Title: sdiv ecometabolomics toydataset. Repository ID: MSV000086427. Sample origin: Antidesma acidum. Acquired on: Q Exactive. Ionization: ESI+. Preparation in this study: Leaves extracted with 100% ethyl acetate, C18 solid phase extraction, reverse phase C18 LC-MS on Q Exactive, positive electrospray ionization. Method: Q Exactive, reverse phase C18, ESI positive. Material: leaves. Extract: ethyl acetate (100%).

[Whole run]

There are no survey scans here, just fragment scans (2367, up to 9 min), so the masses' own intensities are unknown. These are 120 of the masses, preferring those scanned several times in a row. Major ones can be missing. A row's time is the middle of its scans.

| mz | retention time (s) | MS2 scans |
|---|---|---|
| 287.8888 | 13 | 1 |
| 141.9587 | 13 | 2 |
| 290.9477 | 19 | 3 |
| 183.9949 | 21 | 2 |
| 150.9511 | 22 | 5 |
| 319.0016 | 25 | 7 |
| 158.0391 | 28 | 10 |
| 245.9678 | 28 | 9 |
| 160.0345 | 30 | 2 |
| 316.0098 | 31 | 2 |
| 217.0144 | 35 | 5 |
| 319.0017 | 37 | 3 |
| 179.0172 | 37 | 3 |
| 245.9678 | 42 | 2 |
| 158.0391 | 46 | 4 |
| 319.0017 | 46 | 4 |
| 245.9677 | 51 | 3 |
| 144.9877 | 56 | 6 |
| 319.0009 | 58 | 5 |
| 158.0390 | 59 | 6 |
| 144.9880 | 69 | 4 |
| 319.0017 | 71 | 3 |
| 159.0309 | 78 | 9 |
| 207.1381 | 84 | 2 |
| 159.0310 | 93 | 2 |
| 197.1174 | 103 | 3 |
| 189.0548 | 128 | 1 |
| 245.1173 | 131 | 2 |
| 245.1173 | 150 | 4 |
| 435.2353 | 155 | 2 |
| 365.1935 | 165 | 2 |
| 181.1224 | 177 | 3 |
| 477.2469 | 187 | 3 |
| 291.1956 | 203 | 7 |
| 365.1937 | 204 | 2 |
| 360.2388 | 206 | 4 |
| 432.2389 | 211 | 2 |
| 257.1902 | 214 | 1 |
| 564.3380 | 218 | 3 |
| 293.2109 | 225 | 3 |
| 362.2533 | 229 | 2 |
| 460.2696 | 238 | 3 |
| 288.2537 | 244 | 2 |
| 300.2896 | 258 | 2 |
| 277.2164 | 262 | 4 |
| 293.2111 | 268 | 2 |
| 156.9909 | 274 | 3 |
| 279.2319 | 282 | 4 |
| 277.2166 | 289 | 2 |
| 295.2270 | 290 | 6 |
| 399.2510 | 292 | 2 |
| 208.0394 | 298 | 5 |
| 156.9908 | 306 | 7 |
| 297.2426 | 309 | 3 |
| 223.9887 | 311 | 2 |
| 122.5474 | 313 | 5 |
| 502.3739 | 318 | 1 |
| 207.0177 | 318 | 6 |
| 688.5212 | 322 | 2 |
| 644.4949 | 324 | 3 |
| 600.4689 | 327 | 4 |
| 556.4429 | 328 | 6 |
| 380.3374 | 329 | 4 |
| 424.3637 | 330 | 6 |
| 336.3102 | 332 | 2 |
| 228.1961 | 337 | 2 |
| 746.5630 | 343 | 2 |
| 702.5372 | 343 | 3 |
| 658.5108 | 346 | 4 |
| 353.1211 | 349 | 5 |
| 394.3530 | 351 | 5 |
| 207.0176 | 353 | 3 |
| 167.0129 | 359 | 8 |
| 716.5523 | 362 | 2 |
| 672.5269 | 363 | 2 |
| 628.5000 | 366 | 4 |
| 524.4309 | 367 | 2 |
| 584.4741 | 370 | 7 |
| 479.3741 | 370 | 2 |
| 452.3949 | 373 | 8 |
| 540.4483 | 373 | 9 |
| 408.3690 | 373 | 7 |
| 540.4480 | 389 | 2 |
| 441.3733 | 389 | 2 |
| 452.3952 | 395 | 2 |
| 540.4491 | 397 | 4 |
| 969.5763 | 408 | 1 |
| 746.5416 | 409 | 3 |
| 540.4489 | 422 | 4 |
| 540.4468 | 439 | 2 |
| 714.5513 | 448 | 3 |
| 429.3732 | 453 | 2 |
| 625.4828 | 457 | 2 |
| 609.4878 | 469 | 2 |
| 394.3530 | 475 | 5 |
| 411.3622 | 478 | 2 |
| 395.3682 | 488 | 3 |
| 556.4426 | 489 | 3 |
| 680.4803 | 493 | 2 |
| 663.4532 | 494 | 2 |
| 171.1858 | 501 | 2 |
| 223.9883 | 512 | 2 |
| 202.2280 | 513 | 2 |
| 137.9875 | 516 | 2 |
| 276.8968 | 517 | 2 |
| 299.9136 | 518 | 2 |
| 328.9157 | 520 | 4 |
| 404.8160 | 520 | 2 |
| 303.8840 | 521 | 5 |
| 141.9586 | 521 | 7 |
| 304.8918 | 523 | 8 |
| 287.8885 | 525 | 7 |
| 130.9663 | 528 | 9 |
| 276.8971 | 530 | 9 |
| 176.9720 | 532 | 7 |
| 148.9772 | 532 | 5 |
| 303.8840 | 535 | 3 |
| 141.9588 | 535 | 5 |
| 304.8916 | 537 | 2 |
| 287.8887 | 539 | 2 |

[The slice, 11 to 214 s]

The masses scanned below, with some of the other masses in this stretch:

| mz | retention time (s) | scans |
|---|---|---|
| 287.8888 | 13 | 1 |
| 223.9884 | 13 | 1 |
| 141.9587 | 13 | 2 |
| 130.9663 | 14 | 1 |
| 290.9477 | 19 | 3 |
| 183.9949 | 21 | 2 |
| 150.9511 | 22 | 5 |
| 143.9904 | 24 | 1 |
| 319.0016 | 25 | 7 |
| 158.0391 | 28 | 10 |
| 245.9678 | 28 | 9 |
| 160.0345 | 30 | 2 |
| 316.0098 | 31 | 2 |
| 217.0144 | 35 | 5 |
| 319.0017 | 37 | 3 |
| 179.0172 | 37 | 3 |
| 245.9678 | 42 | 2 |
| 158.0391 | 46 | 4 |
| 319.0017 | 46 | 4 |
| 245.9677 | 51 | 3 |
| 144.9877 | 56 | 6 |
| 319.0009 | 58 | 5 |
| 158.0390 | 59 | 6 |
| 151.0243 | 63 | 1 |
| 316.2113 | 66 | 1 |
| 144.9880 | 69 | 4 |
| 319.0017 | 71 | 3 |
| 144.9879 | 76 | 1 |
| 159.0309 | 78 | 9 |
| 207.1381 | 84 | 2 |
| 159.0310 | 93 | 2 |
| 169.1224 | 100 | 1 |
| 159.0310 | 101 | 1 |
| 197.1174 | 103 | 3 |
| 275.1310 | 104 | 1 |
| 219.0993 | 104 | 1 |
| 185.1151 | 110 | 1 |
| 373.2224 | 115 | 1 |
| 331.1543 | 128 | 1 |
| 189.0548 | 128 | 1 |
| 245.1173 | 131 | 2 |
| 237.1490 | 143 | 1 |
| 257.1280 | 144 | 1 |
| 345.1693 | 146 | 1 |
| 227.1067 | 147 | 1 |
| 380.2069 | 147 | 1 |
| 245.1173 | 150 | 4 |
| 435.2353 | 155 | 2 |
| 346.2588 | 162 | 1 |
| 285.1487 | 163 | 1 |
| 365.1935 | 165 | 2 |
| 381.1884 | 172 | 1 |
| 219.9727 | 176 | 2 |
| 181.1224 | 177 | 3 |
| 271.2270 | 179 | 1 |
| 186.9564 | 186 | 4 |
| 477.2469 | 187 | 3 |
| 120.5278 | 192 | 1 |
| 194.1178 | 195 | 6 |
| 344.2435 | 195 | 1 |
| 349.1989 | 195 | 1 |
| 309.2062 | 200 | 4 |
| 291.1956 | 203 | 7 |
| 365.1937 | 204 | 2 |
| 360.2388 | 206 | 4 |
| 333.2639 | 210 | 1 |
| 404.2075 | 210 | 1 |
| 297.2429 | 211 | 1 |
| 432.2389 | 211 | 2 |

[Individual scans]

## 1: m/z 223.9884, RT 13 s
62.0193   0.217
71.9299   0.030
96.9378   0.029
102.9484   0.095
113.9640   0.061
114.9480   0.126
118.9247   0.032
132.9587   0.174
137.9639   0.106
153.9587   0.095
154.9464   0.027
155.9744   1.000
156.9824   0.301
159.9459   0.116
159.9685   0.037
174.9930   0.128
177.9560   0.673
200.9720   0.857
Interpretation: Likely inorganic or metal-containing ion. Estimated probability 0.80.

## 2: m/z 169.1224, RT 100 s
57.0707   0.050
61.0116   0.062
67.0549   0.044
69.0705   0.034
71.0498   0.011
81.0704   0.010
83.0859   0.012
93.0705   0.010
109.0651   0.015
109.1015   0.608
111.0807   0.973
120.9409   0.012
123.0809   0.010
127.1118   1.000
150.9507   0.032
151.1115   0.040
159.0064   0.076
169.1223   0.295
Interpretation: Composition C10H17O2+; not identified further. Estimated probability 1.00.
Peak formulas, by exact mass: 57.0707 C4H9+; 67.0549 C5H7+; 109.1015 C8H13+; 111.0807 C7H11O+; 127.1118 C8H15O+; 151.1115 C10H15O+; 169.1223 C10H17O2+ (precursor)

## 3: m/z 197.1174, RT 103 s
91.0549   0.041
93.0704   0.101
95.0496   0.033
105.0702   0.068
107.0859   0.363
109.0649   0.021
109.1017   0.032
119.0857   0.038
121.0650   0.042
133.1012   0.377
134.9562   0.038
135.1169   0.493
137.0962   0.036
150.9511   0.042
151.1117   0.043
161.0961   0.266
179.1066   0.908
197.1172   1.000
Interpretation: [M+H]+, C11H16O3, C1=C2C(C)(C)CC(O)CC2(C)OC1=O, Loliolide [level 2].
Peak formulas, by exact mass: 91.0549 C7H7+; 93.0704 C7H9+; 95.0496 C6H7O+; 105.0702 C8H9+; 107.0859 C8H11+; 109.0649 C7H9O+; 109.1017 C8H13+; 119.0857 C9H11+; 121.0650 C8H9O+; 133.1012 C10H13+; 135.1169 C10H15+; 137.0962 C9H13O+; 151.1117 C10H15O+; 161.0961 C11H13O+; 179.1066 C11H15O2+; 197.1172 C11H17O3+ (precursor)

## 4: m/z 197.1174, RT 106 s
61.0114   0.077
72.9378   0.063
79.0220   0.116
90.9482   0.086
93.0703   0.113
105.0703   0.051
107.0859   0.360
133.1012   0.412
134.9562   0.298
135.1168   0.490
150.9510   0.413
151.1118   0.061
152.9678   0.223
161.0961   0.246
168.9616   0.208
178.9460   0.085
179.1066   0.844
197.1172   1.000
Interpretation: Ion C11H17O3+, likely [M+H]+ of C11H16O3; structure open. Estimated probability 0.94.
Chance of each structure for C11H16O3 [M+H]+: Loliolide, CC1(C)CC(O)CC2(C)OC(=O)C=C12, p=47%; Pestalafuranone G, CC=CC1=C(CCC(C)O)COC1=O, p=5%; CC1C=C(CO)C2(C)COC(=O)C12C, p=3%; something else, p=45%
Peak formulas, by exact mass: 93.0703 C7H9+; 105.0703 C8H9+; 107.0859 C8H11+; 133.1012 C10H13+; 135.1168 C10H15+; 151.1118 C10H15O+; 161.0961 C11H13O+; 179.1066 C11H15O2+; 197.1172 C11H17O3+ (precursor)

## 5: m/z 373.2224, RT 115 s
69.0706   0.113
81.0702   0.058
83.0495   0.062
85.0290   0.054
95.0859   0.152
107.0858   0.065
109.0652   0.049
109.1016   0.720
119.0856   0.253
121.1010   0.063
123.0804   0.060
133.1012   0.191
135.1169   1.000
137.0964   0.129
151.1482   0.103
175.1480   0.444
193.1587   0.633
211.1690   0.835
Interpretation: Ion C19H33O7+, likely [M+H]+ of C19H32O7; structure open. Estimated probability 0.97.
Chance of each structure for C19H32O7 [M+H]+: CC1=CC(=O)CC(C)(C)C1CCC(C)OC1OC(CO)C(O)C(O)C1O, p=12%; something else, p=88%
Peak formulas, by exact mass: 69.0706 C5H9+; 81.0702 C6H9+; 83.0495 C5H7O+; 85.0290 C4H5O2+; 95.0859 C7H11+; 107.0858 C8H11+; 109.0652 C7H9O+; 109.1016 C8H13+; 119.0856 C9H11+; 121.1010 C9H13+; 123.0804 C8H11O+; 133.1012 C10H13+; 135.1169 C10H15+; 137.0964 C9H13O+; 151.1482 C11H19+; 175.1480 C13H19+; 193.1587 C13H21O+; 211.1690 C13H23O2+

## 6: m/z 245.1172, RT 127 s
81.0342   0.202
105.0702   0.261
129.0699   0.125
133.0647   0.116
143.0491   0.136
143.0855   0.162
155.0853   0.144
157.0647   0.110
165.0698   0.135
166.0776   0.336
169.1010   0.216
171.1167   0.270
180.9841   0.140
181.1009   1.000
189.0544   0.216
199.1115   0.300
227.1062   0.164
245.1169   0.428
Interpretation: Composition C15H17O3+; not identified further. Estimated probability 1.00.
Peak formulas, by exact mass: 81.0342 C5H5O+; 105.0702 C8H9+; 129.0699 C10H9+; 133.0647 C9H9O+; 143.0491 C10H7O+; 143.0855 C11H11+; 155.0853 C12H11+; 157.0647 C11H9O+; 165.0698 C13H9+; 166.0776 C13H10+•; 169.1010 C13H13+; 171.1167 C13H15+; 181.1009 C14H13+; 189.0544 C11H9O3+; 199.1115 C14H15O+; 227.1062 C15H15O2+; 245.1169 C15H17O3+ (precursor)

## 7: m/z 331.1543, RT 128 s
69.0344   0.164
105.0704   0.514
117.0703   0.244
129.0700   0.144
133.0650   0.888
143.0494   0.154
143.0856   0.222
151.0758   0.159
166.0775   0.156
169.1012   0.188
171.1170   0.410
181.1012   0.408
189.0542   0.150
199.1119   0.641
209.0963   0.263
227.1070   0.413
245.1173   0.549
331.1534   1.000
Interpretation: Ion C19H23O5+, likely [M+H]+ of C19H22O5; structure open. Estimated probability 0.82.
Chance of each structure for C19H22O5 [M+H]+: Aguerin B, C=C(C)C(=O)OC1CC(=C)C2CC(O)C(=C)C2C2OC(=O)C(=C)C12, p=6%; Helenalin methacrylate, C=C(C)C(=O)OC1C2C(=C)C(=O)OC2CC(C)C2C=CC(=O)C21C, p=5%; something else, p=89%
Peak formulas, by exact mass: 69.0344 C4H5O+; 105.0704 C8H9+; 117.0703 C9H9+; 129.0700 C10H9+; 133.0650 C9H9O+; 143.0494 C10H7O+; 143.0856 C11H11+; 151.0758 C9H11O2+; 166.0775 C13H10+•; 169.1012 C13H13+; 171.1170 C13H15+; 181.1012 C14H13+; 199.1119 C14H15O+; 209.0963 C15H13O+; 227.1070 C15H15O2+; 245.1173 C15H17O3+; 331.1534 C19H23O5+ (precursor)

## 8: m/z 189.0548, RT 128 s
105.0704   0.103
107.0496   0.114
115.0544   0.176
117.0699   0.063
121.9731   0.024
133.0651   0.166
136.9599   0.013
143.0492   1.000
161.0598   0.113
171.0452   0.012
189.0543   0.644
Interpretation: Composition C11H9O3+; not identified further. Estimated probability 0.99.
Peak formulas, by exact mass: 105.0704 C8H9+; 107.0496 C7H7O+; 115.0544 C9H7+; 117.0699 C9H9+; 133.0651 C9H9O+; 143.0492 C10H7O+; 161.0598 C10H9O2+; 189.0543 C11H9O3+ (precursor)

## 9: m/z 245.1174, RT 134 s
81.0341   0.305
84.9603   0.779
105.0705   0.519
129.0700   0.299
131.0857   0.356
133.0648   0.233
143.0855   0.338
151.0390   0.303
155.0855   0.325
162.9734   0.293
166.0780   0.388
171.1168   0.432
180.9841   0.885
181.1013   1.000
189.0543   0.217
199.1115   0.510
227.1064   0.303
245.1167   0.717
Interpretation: Composition C15H17O3+; not identified further. Estimated probability 1.00.
Peak formulas, by exact mass: 81.0341 C5H5O+; 105.0705 C8H9+; 129.0700 C10H9+; 131.0857 C10H11+; 133.0648 C9H9O+; 143.0855 C11H11+; 151.0390 C8H7O3+; 155.0855 C12H11+; 166.0780 C13H10+•; 171.1168 C13H15+; 181.1013 C14H13+; 189.0543 C11H9O3+; 199.1115 C14H15O+; 227.1064 C15H15O2+; 245.1167 C15H17O3+ (precursor)

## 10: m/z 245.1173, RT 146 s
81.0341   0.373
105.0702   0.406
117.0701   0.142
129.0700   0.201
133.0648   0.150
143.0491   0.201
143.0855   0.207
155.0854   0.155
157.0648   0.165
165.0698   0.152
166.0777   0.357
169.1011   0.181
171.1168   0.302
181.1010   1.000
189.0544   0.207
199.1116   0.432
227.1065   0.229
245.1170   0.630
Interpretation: Composition C15H17O3+; not identified further. Estimated probability 1.00.
Peak formulas, by exact mass: 81.0341 C5H5O+; 105.0702 C8H9+; 117.0701 C9H9+; 129.0700 C10H9+; 133.0648 C9H9O+; 143.0491 C10H7O+; 143.0855 C11H11+; 155.0854 C12H11+; 157.0648 C11H9O+; 165.0698 C13H9+; 166.0777 C13H10+•; 169.1011 C13H13+; 171.1168 C13H15+; 181.1010 C14H13+; 189.0544 C11H9O3+; 199.1116 C14H15O+; 227.1065 C15H15O2+; 245.1170 C15H17O3+ (precursor)

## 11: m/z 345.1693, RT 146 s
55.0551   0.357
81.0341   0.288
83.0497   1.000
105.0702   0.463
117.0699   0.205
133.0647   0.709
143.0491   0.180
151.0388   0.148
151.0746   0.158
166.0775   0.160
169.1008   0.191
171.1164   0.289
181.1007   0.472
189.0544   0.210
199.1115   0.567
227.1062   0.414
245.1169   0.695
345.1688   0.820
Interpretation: Ion C20H25O5+, likely [M+H]+ of C20H24O5; structure open. Estimated probability 0.70.
Peak formulas, by exact mass: 55.0551 C4H7+; 81.0341 C5H5O+; 83.0497 C5H7O+; 105.0702 C8H9+; 117.0699 C9H9+; 133.0647 C9H9O+; 143.0491 C10H7O+; 151.0388 C8H7O3+; 166.0775 C13H10+•; 169.1008 C13H13+; 171.1164 C13H15+; 181.1007 C14H13+; 189.0544 C11H9O3+; 199.1115 C14H15O+; 227.1062 C15H15O2+; 245.1169 C15H17O3+; 345.1688 C20H25O5+ (precursor)

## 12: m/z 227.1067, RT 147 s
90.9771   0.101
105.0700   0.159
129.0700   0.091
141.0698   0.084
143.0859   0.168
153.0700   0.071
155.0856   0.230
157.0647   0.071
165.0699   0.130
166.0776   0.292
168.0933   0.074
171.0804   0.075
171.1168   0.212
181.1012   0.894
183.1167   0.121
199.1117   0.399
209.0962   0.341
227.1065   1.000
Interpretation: Composition C15H15O2+; not identified further. Estimated probability 1.00.
Peak formulas, by exact mass: 105.0700 C8H9+; 129.0700 C10H9+; 141.0698 C11H9+; 143.0859 C11H11+; 153.0700 C12H9+; 155.0856 C12H11+; 157.0647 C11H9O+; 165.0699 C13H9+; 166.0776 C13H10+•; 171.0804 C12H11O+; 171.1168 C13H15+; 181.1012 C14H13+; 183.1167 C14H15+; 199.1117 C14H15O+; 209.0962 C15H13O+; 227.1065 C15H15O2+ (precursor)

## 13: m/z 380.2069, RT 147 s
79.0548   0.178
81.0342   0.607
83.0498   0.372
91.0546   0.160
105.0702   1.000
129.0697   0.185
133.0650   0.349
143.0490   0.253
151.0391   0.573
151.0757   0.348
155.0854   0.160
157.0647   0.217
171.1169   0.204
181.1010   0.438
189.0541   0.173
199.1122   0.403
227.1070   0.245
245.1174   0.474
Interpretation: Ion C20H30NO6+, likely [M+NH4]+ of C20H26O6; structure open. Estimated probability 0.98.
Peak formulas, by exact mass: 79.0548 C6H7+; 81.0342 C5H5O+; 83.0498 C5H7O+; 91.0546 C7H7+; 105.0702 C8H9+; 129.0697 C10H9+; 133.0650 C9H9O+; 143.0490 C10H7O+; 151.0391 C8H7O3+; 151.0757 C9H11O2+; 155.0854 C12H11+; 157.0647 C11H9O+; 171.1169 C13H15+; 181.1010 C14H13+; 199.1122 C14H15O+; 245.1174 C15H17O3+

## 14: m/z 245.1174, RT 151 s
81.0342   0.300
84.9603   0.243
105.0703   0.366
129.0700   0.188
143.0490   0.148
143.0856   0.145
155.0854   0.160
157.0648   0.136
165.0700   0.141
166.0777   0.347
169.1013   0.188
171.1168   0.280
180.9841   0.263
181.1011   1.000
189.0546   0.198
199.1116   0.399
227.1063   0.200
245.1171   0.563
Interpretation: Composition C15H17O3+; not identified further. Estimated probability 1.00.
Peak formulas, by exact mass: 81.0342 C5H5O+; 105.0703 C8H9+; 129.0700 C10H9+; 143.0490 C10H7O+; 143.0856 C11H11+; 155.0854 C12H11+; 157.0648 C11H9O+; 165.0700 C13H9+; 166.0777 C13H10+•; 169.1013 C13H13+; 171.1168 C13H15+; 181.1011 C14H13+; 189.0546 C11H9O3+; 199.1116 C14H15O+; 227.1063 C15H15O2+; 245.1171 C15H17O3+ (precursor)

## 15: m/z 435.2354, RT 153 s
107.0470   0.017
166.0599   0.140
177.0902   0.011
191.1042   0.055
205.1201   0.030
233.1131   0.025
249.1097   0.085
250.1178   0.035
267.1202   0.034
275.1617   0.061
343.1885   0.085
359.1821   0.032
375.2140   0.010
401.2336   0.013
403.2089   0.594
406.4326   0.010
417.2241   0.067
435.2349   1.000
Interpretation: Tentative composition C22H36NaO7+. Estimated probability 0.65.
Peak formulas, by exact mass: 191.1042 C10H16NaO2+; 205.1201 C11H18NaO2+; 249.1097 C12H18NaO4+; 267.1202 C12H20NaO5+; 275.1617 C15H24NaO3+; 343.1885 C19H28NaO4+; 403.2089 C21H32NaO6+; 417.2241 C22H34NaO6+; 435.2349 C22H36NaO7+ (precursor)

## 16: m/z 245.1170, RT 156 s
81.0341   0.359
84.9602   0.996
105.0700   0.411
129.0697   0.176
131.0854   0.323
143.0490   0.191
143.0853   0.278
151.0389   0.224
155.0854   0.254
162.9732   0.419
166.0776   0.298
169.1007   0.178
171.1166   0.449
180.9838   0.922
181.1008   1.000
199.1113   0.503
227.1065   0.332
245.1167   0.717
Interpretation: Composition C15H17O3+; not identified further. Estimated probability 1.00.
Peak formulas, by exact mass: 81.0341 C5H5O+; 105.0700 C8H9+; 129.0697 C10H9+; 131.0854 C10H11+; 143.0490 C10H7O+; 143.0853 C11H11+; 151.0389 C8H7O3+; 155.0854 C12H11+; 166.0776 C13H10+•; 171.1166 C13H15+; 181.1008 C14H13+; 227.1065 C15H15O2+; 245.1167 C15H17O3+ (precursor)

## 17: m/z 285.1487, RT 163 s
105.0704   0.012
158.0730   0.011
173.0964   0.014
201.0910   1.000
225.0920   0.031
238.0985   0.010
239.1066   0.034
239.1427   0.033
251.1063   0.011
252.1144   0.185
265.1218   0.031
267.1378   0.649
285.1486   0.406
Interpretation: Ion C18H21O3+, likely [M+H]+ of C18H20O3; structure open. Estimated probability 0.85.
Peak formulas, by exact mass: 201.0910 C13H13O2+; 252.1144 C17H16O2+•; 267.1378 C18H19O2+; 285.1486 C18H21O3+ (precursor)

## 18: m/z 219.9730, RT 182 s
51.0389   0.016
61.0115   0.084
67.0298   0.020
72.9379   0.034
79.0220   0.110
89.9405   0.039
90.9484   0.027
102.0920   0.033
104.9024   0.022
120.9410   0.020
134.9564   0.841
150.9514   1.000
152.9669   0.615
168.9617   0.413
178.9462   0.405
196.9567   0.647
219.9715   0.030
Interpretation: Likely inorganic or metal-containing ion. Estimated probability 0.80.

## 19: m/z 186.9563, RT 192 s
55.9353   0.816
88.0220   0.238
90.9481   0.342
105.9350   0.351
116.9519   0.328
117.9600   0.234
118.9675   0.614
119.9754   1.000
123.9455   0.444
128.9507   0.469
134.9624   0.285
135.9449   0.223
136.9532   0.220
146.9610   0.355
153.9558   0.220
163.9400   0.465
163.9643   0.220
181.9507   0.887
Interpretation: Likely inorganic or metal-containing ion. Estimated probability 0.80.

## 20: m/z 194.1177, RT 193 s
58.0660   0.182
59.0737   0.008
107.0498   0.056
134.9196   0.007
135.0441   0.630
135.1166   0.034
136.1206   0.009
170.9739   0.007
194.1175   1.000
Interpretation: Ion C11H16NO2+, likely [M]+ of C11H16NO2; structure open. Estimated probability 0.88.
Chance of each structure for C11H16NO2 [M]+: (4-carboxyphenyl)methyl-trimethylazanium, C[N+](C)(C)Cc1ccc(C(=O)O)cc1, p=57%; (3-carboxyphenyl)methyl-trimethylazanium, C[N+](C)(C)Cc1cccc(C(=O)O)c1, p=6%; something else, p=37%
Peak formulas, by exact mass: 58.0660 C3H8N+; 107.0498 C7H7O+; 135.0441 C8H7O2+; 135.1166 C10H15+; 194.1175 C11H16NO2+ (precursor)

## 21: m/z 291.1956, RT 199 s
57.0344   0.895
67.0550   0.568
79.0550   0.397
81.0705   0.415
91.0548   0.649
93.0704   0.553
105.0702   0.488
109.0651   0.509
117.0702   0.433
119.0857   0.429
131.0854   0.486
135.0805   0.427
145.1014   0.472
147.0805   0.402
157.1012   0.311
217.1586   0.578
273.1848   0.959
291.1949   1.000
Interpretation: Composition C18H27O3+; not identified further. Estimated probability 1.00.
Peak formulas, by exact mass: 57.0344 C3H5O+; 67.0550 C5H7+; 79.0550 C6H7+; 81.0705 C6H9+; 91.0548 C7H7+; 93.0704 C7H9+; 105.0702 C8H9+; 109.0651 C7H9O+; 117.0702 C9H9+; 119.0857 C9H11+; 131.0854 C10H11+; 135.0805 C9H11O+; 145.1014 C11H13+; 147.0805 C10H11O+; 157.1012 C12H13+; 217.1586 C15H21O+; 273.1848 C18H25O2+; 291.1949 C18H27O3+ (precursor)

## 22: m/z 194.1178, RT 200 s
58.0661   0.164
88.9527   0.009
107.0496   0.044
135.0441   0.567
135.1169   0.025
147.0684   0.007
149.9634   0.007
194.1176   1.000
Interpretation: Ion C11H16NO2+, likely [M]+ of C11H16NO2; structure open. Estimated probability 0.88.
Chance of each structure for C11H16NO2 [M]+: (4-carboxyphenyl)methyl-trimethylazanium, C[N+](C)(C)Cc1ccc(C(=O)O)cc1, p=57%; (3-carboxyphenyl)methyl-trimethylazanium, C[N+](C)(C)Cc1cccc(C(=O)O)c1, p=6%; something else, p=37%
Peak formulas, by exact mass: 58.0661 C3H8N+; 107.0496 C7H7O+; 135.0441 C8H7O2+; 135.1169 C10H15+; 194.1176 C11H16NO2+ (precursor)

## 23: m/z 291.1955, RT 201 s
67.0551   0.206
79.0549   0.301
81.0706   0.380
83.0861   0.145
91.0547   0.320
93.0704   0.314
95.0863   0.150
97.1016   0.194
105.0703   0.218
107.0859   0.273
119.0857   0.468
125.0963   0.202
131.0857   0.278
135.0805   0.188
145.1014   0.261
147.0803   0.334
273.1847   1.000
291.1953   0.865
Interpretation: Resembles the [M+H-2H2O]+ spectrum of FA 18:2;O3 (m/z 293.2111); the precursor differs by -H2. Ion formula C18H27O3+. The scaffold is a hypothesis.
Peak formulas, by exact mass: 67.0551 C5H7+; 79.0549 C6H7+; 81.0706 C6H9+; 83.0861 C6H11+; 91.0547 C7H7+; 93.0704 C7H9+; 95.0863 C7H11+; 97.1016 C7H13+; 105.0703 C8H9+; 107.0859 C8H11+; 119.0857 C9H11+; 125.0963 C8H13O+; 131.0857 C10H11+; 135.0805 C9H11O+; 145.1014 C11H13+; 147.0803 C10H11O+; 273.1847 C18H25O2+; 291.1953 C18H27O3+ (precursor)

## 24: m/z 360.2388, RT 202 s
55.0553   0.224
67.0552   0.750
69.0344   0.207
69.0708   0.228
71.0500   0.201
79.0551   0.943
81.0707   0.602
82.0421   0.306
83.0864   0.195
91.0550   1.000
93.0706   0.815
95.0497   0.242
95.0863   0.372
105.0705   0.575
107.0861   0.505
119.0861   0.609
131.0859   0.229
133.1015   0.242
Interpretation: Ion C18H34NO6+, likely [M+NH4]+ of C18H30O6; structure open. Estimated probability 0.97.
Peak formulas, by exact mass: 55.0553 C4H7+; 67.0552 C5H7+; 69.0344 C4H5O+; 69.0708 C5H9+; 71.0500 C4H7O+; 79.0551 C6H7+; 81.0707 C6H9+; 83.0864 C6H11+; 91.0550 C7H7+; 93.0706 C7H9+; 95.0497 C6H7O+; 95.0863 C7H11+; 105.0705 C8H9+; 107.0861 C8H11+; 119.0861 C9H11+; 131.0859 C10H11+; 133.1015 C10H13+

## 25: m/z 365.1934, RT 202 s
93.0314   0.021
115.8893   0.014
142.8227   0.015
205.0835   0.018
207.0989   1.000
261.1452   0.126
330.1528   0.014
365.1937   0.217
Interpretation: Appears at about the same time as scan 24, and the two masses fit one molecule, C18H30O6, as [M+NH4]+ there and [M+Na]+ here. That would make the ion C18H30NaO6+.
Peak formulas, by exact mass: 207.0989 C10H16NaO3+; 365.1937 C18H30NaO6+ (precursor)

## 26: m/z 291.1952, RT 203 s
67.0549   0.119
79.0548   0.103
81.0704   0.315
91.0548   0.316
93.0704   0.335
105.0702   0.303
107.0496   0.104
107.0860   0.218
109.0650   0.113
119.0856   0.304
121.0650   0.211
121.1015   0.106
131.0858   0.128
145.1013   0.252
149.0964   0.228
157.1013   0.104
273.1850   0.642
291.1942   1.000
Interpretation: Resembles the [M+H-2H2O]+ spectrum of FA 18:2;O3 (m/z 293.2111); the precursor differs by -H2. Ion formula C18H27O3+. The formula is firmer than the structure.
Peak formulas, by exact mass: 67.0549 C5H7+; 79.0548 C6H7+; 81.0704 C6H9+; 91.0548 C7H7+; 93.0704 C7H9+; 105.0702 C8H9+; 107.0496 C7H7O+; 107.0860 C8H11+; 109.0650 C7H9O+; 119.0856 C9H11+; 121.0650 C8H9O+; 121.1015 C9H13+; 131.0858 C10H11+; 145.1013 C11H13+; 149.0964 C10H13O+; 157.1013 C12H13+; 273.1850 C18H25O2+; 291.1942 C18H27O3+ (precursor)

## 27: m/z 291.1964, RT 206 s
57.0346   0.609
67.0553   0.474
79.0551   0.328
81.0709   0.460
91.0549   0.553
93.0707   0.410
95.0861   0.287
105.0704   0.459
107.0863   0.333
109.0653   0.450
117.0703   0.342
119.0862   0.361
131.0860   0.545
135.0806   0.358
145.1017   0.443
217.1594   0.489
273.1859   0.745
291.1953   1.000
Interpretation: Composition C18H27O3+; not identified further. Estimated probability 1.00.
Peak formulas, by exact mass: 57.0346 C3H5O+; 67.0553 C5H7+; 79.0551 C6H7+; 81.0709 C6H9+; 91.0549 C7H7+; 93.0707 C7H9+; 95.0861 C7H11+; 105.0704 C8H9+; 107.0863 C8H11+; 109.0653 C7H9O+; 117.0703 C9H9+; 119.0862 C9H11+; 131.0860 C10H11+; 135.0806 C9H11O+; 145.1017 C11H13+; 217.1594 C15H21O+; 273.1859 C18H25O2+; 291.1953 C18H27O3+ (precursor)

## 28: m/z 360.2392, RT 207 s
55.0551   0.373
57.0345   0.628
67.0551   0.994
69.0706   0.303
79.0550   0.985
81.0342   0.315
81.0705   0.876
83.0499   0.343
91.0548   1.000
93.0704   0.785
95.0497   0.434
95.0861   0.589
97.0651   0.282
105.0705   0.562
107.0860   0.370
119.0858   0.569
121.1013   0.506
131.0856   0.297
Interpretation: Ion C18H34NO6+, likely [M+NH4]+ of C18H30O6; structure open. Estimated probability 0.98.
Peak formulas, by exact mass: 55.0551 C4H7+; 57.0345 C3H5O+; 67.0551 C5H7+; 69.0706 C5H9+; 79.0550 C6H7+; 81.0342 C5H5O+; 81.0705 C6H9+; 83.0499 C5H7O+; 91.0548 C7H7+; 93.0704 C7H9+; 95.0497 C6H7O+; 95.0861 C7H11+; 97.0651 C6H9O+; 105.0705 C8H9+; 107.0860 C8H11+; 119.0858 C9H11+; 121.1013 C9H13+; 131.0856 C10H11+

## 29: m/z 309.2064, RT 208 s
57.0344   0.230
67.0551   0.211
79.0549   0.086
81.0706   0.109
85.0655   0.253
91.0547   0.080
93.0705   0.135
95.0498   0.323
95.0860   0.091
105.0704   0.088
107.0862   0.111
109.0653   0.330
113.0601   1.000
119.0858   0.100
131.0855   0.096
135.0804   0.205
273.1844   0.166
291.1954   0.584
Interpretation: Composition C18H29O4+; not identified further. Estimated probability 0.97.
Chance of each structure for C18H28O4 [M+H]+: 9-L1-PhytoP (LMFA02030005), CCC1=C(C=CC(O)CCCCCCCC(=O)O)CCC1=O, p=11%; something else, p=89%
Peak formulas, by exact mass: 57.0344 C3H5O+; 67.0551 C5H7+; 79.0549 C6H7+; 81.0706 C6H9+; 85.0655 C5H9O+; 91.0547 C7H7+; 93.0705 C7H9+; 95.0498 C6H7O+; 95.0860 C7H11+; 105.0704 C8H9+; 107.0862 C8H11+; 109.0653 C7H9O+; 113.0601 C6H9O2+; 119.0858 C9H11+; 131.0855 C10H11+; 135.0804 C9H11O+; 291.1954 C18H27O3+

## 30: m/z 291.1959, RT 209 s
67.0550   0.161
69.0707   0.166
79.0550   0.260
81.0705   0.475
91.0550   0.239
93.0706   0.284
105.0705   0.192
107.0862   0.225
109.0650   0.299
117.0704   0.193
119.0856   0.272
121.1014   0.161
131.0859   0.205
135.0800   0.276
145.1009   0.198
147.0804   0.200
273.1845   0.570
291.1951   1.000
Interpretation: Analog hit: FA 18:2;O3 | [M+H-2H2O]+ | delta -2.0157 | -H2. Ion formula C18H27O3+. The formula is firmer than the structure.
Peak formulas, by exact mass: 67.0550 C5H7+; 69.0707 C5H9+; 79.0550 C6H7+; 81.0705 C6H9+; 91.0550 C7H7+; 93.0706 C7H9+; 105.0705 C8H9+; 107.0862 C8H11+; 109.0650 C7H9O+; 117.0704 C9H9+; 119.0856 C9H11+; 121.1014 C9H13+; 131.0859 C10H11+; 135.0800 C9H11O+; 145.1009 C11H13+; 147.0804 C10H11O+; 273.1845 C18H25O2+; 291.1951 C18H27O3+ (precursor)

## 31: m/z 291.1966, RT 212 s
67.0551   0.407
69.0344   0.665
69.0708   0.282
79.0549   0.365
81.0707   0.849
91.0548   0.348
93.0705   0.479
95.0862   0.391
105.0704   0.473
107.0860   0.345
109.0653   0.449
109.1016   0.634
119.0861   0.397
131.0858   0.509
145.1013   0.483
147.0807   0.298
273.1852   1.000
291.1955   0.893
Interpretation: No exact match. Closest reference: FA 18:3;O2 ([M+H-H2O]+ 293.2111), shifted by -2.0157 (-H2). That gives C18H27O3+. The formula is firmer than the structure.
Peak formulas, by exact mass: 67.0551 C5H7+; 69.0344 C4H5O+; 69.0708 C5H9+; 79.0549 C6H7+; 81.0707 C6H9+; 91.0548 C7H7+; 93.0705 C7H9+; 95.0862 C7H11+; 105.0704 C8H9+; 107.0860 C8H11+; 109.0653 C7H9O+; 109.1016 C8H13+; 119.0861 C9H11+; 131.0858 C10H11+; 145.1013 C11H13+; 147.0807 C10H11O+; 273.1852 C18H25O2+; 291.1955 C18H27O3+ (precursor)

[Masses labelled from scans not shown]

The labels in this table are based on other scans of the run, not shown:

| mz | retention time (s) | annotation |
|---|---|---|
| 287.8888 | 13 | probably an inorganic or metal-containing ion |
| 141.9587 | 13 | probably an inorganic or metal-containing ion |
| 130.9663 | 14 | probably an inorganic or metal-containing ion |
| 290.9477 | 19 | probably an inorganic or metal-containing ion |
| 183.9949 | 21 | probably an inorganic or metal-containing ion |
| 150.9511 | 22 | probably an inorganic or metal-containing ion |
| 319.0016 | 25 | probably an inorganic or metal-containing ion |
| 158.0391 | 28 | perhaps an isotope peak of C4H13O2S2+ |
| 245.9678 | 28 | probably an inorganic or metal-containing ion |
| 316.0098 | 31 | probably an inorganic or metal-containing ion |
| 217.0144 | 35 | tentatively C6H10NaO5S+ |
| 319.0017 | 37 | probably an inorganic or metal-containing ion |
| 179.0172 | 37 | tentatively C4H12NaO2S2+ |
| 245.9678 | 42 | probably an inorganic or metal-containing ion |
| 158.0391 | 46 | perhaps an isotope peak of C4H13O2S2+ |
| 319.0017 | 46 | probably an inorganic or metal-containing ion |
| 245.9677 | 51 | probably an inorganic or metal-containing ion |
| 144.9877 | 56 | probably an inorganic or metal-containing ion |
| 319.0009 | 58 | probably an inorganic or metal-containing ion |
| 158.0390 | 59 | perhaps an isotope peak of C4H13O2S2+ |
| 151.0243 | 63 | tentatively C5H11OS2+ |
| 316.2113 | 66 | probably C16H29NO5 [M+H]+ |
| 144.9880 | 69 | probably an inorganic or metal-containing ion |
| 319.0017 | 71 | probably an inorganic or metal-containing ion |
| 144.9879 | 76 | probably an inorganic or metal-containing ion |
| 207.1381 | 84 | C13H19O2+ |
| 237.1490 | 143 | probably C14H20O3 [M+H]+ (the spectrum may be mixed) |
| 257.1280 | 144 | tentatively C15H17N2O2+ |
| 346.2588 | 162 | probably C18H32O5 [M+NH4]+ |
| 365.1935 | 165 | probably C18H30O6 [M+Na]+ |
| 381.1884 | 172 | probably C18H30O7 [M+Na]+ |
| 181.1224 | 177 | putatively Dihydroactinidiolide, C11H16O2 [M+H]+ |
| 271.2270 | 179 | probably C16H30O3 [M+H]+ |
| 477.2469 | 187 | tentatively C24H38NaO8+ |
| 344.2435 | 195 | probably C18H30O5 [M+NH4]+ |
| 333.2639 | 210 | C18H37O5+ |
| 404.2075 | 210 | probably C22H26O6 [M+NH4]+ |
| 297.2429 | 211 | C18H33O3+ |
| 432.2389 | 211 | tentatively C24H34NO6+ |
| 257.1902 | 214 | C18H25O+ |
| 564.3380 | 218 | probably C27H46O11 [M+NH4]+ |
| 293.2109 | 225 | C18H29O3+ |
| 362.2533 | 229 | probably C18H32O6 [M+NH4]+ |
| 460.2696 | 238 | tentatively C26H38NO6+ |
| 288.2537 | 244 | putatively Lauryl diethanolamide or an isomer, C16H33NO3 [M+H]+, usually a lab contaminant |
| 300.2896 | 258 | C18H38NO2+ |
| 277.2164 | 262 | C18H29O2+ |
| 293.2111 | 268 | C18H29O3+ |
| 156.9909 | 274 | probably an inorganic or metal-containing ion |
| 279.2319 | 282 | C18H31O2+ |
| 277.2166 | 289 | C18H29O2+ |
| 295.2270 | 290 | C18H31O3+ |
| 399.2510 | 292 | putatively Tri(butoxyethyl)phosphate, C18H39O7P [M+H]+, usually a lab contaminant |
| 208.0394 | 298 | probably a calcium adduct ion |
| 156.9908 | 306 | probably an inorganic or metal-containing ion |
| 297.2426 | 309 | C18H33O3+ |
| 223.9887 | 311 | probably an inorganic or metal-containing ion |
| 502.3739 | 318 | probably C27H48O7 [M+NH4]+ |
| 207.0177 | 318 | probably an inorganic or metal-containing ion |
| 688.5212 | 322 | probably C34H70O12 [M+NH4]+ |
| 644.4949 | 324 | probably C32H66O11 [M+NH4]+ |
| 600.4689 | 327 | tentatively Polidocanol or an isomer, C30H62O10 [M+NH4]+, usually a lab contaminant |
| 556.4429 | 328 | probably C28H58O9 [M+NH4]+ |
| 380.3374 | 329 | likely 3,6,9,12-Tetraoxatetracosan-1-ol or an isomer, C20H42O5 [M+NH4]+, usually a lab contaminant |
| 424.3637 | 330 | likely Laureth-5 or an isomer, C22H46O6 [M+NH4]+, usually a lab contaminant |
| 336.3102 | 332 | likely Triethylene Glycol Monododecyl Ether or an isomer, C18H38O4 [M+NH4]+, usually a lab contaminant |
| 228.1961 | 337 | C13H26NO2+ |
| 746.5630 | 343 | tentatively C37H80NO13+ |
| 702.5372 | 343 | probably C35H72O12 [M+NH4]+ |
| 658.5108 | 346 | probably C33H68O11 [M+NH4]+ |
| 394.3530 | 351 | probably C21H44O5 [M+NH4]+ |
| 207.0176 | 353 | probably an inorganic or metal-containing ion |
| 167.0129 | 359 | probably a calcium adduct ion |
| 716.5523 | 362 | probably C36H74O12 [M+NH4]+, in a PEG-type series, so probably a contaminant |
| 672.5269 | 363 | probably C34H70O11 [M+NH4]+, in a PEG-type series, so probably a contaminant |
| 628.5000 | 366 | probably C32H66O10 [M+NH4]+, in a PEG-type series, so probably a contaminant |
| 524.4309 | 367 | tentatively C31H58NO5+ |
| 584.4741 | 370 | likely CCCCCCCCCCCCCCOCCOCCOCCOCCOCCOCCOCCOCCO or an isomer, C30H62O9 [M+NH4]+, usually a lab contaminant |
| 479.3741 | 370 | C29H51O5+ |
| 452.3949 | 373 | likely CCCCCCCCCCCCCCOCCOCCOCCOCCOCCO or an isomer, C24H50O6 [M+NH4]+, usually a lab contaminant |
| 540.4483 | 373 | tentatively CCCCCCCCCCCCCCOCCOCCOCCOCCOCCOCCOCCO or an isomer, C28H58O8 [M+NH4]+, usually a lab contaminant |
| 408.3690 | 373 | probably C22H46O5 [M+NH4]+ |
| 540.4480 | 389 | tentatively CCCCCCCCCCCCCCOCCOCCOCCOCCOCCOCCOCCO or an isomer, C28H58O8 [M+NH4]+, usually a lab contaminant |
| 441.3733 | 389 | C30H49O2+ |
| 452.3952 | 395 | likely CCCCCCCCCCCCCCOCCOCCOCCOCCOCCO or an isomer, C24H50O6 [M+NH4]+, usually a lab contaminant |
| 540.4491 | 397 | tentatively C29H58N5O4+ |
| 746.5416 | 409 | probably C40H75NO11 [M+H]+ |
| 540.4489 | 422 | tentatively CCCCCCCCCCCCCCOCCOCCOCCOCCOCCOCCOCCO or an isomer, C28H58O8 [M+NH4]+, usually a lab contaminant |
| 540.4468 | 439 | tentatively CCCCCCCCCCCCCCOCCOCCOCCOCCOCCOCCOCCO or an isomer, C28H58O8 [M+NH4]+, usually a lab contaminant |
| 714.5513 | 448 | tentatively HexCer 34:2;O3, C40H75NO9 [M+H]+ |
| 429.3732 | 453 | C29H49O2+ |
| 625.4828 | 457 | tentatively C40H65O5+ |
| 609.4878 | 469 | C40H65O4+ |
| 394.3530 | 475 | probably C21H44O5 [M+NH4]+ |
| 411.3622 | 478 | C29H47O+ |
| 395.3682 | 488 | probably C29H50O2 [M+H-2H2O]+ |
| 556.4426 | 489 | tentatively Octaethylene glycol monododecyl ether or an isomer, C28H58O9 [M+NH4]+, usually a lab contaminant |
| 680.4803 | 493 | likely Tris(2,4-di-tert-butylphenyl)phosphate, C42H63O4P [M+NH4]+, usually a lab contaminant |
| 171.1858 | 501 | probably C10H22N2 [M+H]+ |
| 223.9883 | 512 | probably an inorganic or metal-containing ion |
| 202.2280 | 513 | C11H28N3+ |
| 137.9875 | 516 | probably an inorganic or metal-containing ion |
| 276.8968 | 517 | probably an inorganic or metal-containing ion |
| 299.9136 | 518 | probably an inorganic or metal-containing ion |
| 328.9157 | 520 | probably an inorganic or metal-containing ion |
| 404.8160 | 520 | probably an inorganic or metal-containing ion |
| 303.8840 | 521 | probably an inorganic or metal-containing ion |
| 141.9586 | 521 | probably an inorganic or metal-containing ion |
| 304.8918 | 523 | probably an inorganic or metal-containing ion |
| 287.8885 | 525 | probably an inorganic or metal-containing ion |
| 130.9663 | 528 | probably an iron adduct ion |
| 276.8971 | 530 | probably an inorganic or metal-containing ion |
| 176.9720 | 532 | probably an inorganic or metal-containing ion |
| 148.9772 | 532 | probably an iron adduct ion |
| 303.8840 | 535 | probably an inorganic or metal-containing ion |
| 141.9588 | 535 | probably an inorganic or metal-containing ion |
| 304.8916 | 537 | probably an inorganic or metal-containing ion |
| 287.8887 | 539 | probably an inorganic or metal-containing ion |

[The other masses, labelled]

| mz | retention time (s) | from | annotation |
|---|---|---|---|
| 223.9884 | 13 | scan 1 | probably an inorganic or metal-containing ion |
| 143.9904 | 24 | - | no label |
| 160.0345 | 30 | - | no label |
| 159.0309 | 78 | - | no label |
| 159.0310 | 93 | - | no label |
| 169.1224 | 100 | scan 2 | C10H17O2+ |
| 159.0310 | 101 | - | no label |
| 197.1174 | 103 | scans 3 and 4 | putatively Loliolide, C11H16O3 [M+H]+ |
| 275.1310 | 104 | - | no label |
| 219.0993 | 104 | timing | probably [M+Na]+ of the molecule that gives 197.1174 (putatively Loliolide) |
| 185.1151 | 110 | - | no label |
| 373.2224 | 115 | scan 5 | probably C19H32O7 [M+H]+ |
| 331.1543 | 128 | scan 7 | probably C19H22O5 [M+H]+ |
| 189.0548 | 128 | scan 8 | C11H9O3+ |
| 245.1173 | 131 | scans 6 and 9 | C15H17O3+ |
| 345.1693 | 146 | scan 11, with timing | probably [M+H-H2O]+ of the molecule that gives 380.2069 (C20H26O6) |
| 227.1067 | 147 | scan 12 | C15H15O2+ |
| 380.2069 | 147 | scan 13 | probably C20H26O6 [M+NH4]+ |
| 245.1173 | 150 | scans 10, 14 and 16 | C15H17O3+ |
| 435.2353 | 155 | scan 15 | tentatively C22H36NaO7+ |
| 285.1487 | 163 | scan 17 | probably C18H20O3 [M+H]+ |
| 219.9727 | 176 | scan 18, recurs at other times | probably an inorganic or metal-containing ion (perhaps background, or a peak's tail) |
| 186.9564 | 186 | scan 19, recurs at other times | probably an inorganic or metal-containing ion (perhaps background, or a peak's tail) |
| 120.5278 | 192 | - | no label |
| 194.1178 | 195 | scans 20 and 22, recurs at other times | probably C11H16NO2 [M]+ (perhaps background, or a peak's tail) |
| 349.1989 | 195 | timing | probably [M+Na]+ of the molecule that gives 344.2435 (C18H30O5) |
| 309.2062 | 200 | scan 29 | C18H29O4+ |
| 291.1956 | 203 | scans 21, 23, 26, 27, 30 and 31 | C18H27O3+ |
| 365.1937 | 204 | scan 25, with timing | probably [M+Na]+ of the molecule that gives 360.2388 (C18H30O6) |
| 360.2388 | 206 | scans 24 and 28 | probably C18H30O6 [M+NH4]+ |
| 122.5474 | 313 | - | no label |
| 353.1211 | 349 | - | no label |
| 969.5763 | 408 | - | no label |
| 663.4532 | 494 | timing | probably [M+H]+ of the molecule that gives 680.4803 (likely Tris(2,4-di-tert-butylphenyl)phosphate), usually a lab contaminant |

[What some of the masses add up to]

- At 103 s, 2 masses probably come from one molecule, putatively Loliolide (C11H16O3): 197.1174 [M+H]+ and 219.0993 [M+Na]+.
- At 147 s, 2 masses probably come from one molecule, C20H26O6: 380.2069 [M+NH4]+ and 345.1693 [M+H-H2O]+.
- At 195 s, 2 masses probably come from one molecule, C18H30O5: 344.2435 [M+NH4]+ and 349.1989 [M+Na]+.
- At 206 s, 2 masses probably come from one molecule, C18H30O6: 360.2388 [M+NH4]+ and 365.1937 [M+Na]+.
- At 493 s, 2 masses probably come from one molecule, likely Tris(2,4-di-tert-butylphenyl)phosphate (C42H63O4P), usually a lab contaminant: 680.4803 [M+NH4]+ and 663.4532 [M+H]+.